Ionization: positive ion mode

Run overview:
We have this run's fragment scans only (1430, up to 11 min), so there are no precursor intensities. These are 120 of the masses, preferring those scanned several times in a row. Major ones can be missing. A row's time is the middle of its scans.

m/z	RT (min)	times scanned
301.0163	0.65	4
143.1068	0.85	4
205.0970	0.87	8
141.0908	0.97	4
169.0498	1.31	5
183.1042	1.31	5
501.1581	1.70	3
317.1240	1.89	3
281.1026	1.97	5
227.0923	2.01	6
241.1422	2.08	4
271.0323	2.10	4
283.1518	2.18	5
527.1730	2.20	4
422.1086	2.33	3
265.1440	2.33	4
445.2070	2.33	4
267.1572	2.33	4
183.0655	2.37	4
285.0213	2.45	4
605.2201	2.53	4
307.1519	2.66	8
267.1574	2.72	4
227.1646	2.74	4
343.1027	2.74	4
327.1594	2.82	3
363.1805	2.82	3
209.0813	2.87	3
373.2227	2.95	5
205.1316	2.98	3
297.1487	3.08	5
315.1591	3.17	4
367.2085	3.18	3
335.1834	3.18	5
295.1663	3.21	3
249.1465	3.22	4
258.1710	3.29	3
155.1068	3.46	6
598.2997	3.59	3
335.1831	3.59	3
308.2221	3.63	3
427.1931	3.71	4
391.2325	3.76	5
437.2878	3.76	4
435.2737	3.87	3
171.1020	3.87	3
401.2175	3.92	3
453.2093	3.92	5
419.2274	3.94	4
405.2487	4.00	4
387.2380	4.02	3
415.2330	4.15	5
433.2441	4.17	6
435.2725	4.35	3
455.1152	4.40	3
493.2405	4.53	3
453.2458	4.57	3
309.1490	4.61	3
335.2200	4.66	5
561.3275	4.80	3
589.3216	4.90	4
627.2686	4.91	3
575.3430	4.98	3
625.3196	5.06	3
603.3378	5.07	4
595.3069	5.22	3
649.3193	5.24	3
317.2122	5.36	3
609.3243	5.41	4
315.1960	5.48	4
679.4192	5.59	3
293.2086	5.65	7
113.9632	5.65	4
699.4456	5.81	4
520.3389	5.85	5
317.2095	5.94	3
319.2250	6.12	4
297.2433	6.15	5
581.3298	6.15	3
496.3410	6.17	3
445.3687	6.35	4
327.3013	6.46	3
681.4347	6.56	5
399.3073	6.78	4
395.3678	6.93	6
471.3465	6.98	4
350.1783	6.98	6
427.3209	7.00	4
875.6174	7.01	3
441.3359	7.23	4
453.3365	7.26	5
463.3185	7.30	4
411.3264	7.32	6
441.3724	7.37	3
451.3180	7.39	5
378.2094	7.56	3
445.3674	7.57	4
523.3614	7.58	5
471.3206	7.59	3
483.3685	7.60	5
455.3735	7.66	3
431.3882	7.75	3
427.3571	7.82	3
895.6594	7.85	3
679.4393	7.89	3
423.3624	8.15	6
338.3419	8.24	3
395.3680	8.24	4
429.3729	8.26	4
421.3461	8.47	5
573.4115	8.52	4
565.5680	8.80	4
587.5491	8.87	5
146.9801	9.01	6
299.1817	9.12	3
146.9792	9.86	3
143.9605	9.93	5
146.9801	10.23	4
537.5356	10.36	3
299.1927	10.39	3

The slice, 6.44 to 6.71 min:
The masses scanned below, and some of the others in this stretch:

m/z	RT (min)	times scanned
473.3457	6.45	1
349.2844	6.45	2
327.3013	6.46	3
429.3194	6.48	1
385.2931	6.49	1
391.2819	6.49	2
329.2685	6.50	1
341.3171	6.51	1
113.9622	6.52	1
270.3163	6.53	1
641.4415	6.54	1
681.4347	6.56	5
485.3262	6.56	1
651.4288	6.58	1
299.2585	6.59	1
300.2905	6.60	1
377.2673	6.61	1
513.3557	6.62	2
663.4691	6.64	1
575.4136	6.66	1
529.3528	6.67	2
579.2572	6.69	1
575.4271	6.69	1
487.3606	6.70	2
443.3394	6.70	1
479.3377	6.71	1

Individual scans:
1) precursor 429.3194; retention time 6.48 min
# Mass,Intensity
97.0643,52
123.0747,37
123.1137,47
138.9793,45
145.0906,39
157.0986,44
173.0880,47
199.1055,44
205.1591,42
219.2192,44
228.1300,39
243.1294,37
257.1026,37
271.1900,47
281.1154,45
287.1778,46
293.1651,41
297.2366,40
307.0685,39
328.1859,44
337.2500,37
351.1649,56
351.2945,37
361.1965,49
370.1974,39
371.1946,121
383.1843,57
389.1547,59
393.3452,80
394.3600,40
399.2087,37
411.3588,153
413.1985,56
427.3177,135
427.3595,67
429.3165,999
Ion formula probably C22H46NaO6+. A better scan would help confirm this.

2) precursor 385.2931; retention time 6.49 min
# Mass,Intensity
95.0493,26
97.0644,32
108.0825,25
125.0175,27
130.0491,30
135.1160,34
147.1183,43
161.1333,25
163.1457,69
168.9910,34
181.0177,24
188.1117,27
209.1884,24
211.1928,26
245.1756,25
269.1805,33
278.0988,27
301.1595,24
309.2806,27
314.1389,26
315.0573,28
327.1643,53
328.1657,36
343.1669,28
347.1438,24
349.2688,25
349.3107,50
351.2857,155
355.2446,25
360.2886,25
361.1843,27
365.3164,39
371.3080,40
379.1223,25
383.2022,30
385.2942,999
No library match. No confident formula. Fragments with one fitting formula: 135.1160 C10H15+, 130.0491 C5H8NO3+, 95.0493 C6H7O+.

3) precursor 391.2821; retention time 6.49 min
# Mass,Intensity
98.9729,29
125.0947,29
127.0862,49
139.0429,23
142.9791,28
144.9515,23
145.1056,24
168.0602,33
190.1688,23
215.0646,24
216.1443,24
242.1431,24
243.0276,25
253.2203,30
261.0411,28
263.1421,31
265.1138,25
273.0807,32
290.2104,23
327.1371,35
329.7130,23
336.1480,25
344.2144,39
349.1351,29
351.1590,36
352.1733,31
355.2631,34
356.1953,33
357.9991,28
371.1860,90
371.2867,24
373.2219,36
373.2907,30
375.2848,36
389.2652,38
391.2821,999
Ion formula probably C24H39O4+. A better scan would help confirm this.

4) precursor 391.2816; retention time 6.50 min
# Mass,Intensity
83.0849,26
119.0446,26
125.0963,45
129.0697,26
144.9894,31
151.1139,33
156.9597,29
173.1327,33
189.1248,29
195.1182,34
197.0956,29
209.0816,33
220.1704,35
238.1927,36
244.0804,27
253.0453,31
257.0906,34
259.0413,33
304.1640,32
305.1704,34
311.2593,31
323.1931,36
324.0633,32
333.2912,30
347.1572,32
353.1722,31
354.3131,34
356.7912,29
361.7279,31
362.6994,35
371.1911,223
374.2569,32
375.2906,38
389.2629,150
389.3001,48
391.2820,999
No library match. No confident formula. Fragments with one fitting formula: 173.1327 C13H17+, 129.0697 C10H9+, 125.0963 C8H13O+, 83.0849 C6H11+.

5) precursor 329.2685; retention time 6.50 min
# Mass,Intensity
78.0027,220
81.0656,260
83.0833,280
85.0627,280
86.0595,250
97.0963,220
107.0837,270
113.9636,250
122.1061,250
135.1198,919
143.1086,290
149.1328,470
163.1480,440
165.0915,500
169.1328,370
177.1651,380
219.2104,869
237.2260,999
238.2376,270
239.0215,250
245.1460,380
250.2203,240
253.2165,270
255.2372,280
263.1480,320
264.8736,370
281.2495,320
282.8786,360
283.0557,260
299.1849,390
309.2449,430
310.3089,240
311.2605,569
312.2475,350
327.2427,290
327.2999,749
Ion formula probably C19H37O4+.

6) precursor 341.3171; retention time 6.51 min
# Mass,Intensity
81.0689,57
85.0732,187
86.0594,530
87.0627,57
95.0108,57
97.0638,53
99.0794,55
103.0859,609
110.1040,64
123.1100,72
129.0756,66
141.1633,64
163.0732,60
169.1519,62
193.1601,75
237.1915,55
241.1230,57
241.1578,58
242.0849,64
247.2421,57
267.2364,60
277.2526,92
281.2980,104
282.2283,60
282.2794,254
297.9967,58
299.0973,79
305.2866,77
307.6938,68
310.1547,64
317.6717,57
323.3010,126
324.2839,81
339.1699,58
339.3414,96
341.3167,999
Ion formula probably C20H41N2O2+. A better scan would help confirm this. Confidence 0.80.
Peaks: 81.0689 C6H9+; 86.0594 C4H8NO+; 97.0638 C6H9O+; 99.0794 C6H11O+; 103.0859 C4H11N2O+; 141.1633 C10H21+; 247.2421 C18H31+; 277.2526 C19H33O+; 282.2794 C18H36NO+; 341.3167 precursor

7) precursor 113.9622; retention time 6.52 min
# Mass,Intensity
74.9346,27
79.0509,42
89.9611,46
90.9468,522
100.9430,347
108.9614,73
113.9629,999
Likely inorganic or metal-containing ion. Confidence 0.80.

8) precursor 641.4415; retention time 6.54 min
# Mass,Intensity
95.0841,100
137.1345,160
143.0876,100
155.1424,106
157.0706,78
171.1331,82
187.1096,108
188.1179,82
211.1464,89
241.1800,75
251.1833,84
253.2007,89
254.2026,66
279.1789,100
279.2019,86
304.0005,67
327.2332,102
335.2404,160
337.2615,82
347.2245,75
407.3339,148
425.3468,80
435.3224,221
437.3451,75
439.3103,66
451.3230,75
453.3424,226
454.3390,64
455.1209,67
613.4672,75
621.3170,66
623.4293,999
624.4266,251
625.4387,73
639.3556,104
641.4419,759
Ion formula probably C39H61O7+. A better scan would help confirm this.

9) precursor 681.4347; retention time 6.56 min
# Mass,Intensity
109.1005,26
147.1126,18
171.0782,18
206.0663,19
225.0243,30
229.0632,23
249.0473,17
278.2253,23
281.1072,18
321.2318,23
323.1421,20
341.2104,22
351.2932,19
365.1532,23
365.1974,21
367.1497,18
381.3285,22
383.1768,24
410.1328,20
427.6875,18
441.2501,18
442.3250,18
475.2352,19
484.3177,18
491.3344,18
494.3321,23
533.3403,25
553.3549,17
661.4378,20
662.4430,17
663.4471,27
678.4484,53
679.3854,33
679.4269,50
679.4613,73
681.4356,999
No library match. No confident formula. Fragments with one fitting formula: 147.1126 C6H15N2O2+, 109.1005 C8H13+.

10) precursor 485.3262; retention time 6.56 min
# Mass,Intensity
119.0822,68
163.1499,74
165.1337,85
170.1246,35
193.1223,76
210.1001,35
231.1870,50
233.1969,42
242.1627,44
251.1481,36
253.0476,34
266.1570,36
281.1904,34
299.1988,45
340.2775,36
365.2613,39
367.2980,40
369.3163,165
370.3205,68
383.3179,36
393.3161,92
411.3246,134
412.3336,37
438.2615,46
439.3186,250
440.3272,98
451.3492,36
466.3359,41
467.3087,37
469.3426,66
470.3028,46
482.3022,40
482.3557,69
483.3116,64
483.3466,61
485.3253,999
Ion formula C30H45O5+; adduct and structure open.

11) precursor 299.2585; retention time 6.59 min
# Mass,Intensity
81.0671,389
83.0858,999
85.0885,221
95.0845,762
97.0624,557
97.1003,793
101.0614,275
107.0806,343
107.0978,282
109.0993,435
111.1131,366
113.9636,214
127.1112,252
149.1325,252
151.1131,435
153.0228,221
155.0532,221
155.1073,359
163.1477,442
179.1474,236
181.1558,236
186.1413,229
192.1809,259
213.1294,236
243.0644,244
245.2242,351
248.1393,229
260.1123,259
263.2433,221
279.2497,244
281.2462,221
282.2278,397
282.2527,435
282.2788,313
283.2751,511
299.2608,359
Ion formula C18H35O3+; adduct and structure open. Much of the strong signal is not assigned to this ion.

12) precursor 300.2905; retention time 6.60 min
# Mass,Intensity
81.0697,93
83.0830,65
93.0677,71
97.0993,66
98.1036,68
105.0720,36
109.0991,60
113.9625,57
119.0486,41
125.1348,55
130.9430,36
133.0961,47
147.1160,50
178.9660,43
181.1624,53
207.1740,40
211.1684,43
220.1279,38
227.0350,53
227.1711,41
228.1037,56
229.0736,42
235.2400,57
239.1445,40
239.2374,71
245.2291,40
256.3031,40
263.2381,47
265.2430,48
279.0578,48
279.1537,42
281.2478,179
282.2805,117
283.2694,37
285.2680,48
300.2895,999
Ion formula probably C18H38NO2+.

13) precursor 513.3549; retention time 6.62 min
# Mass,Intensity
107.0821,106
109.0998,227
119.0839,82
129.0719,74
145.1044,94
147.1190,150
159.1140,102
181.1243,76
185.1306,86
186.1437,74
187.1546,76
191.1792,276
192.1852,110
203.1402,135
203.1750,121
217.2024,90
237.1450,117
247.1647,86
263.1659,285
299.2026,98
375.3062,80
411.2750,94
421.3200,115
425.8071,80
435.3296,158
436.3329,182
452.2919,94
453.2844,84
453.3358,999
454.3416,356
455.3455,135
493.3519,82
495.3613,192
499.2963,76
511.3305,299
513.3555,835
Ion formula probably C30H50NaO5+. Confidence 0.88.
Peaks: 191.1792 C14H23+; 203.1402 C12H20NaO+; 237.1450 C12H22NaO3+; 436.3329 C30H44O2+•; 453.3358 C30H45O3+; 513.3555 precursor

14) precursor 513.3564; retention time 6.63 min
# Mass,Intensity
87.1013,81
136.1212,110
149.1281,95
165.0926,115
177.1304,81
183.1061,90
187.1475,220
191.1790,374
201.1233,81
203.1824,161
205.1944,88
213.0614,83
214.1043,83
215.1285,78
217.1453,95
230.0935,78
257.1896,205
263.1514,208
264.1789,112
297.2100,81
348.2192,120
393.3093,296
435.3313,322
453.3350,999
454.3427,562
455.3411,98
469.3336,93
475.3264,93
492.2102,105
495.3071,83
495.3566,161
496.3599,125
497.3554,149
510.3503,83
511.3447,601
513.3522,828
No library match. No confident formula. Neutral losses: C2H4O2 to 453.3350. Fragments with one fitting formula: 149.1281 C6H17N2O2+.

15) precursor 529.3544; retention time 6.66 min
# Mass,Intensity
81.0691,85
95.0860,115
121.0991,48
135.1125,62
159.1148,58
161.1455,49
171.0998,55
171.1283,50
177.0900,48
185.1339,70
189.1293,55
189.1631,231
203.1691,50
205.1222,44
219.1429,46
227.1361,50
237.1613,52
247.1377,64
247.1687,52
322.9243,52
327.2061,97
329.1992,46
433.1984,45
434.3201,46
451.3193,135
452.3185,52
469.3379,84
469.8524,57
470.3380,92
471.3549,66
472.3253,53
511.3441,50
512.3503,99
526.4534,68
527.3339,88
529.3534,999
Ion formula probably C32H49O6+. A better scan would help confirm this.

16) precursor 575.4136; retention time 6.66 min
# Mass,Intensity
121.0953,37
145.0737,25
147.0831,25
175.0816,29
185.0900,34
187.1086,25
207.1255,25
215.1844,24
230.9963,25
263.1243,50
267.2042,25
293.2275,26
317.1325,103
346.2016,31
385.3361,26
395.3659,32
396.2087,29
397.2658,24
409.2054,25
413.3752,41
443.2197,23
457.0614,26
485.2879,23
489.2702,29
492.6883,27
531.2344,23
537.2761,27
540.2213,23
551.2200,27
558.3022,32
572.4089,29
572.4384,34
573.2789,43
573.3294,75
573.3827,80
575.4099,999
Ion formula probably C29H60NaO9+. A better scan would help confirm this.

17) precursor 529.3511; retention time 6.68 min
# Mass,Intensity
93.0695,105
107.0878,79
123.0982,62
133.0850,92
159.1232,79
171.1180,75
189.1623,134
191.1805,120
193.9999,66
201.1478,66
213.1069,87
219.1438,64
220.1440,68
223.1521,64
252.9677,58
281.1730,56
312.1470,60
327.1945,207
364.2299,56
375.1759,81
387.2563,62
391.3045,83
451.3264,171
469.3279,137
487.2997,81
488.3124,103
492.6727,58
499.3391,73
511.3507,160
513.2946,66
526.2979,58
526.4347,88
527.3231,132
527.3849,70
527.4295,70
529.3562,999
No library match. No confident formula. Neutral losses: CH2O to 499.3391, C2H4O2 to 469.3279. Fragments with one fitting formula: 159.1232 C6H15N4O+, 93.0695 C7H9+.

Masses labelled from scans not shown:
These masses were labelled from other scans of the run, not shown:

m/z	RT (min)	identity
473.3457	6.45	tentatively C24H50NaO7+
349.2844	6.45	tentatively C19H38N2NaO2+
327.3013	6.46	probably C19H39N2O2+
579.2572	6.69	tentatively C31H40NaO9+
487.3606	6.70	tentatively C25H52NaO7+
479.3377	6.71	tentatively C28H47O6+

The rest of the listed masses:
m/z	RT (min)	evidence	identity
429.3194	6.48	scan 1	tentatively C22H46NaO6+
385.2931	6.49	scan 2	not assigned
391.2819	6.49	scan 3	tentatively C24H39O4+
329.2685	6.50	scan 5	tentatively C19H37O4+
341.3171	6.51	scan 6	tentatively C20H41N2O2+
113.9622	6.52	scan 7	probably an inorganic or metal-containing ion
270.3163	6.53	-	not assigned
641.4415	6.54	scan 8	tentatively C39H61O7+
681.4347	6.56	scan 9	not assigned
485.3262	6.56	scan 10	probably C30H45O5+
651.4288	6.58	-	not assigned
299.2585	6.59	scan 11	probably C18H35O3+ (the spectrum may be mixed)
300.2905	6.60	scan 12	tentatively C18H38NO2+
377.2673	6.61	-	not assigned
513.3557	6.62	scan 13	tentatively C30H50NaO5+
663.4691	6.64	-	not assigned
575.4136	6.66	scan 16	tentatively C29H60NaO9+
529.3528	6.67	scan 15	tentatively C32H49O6+
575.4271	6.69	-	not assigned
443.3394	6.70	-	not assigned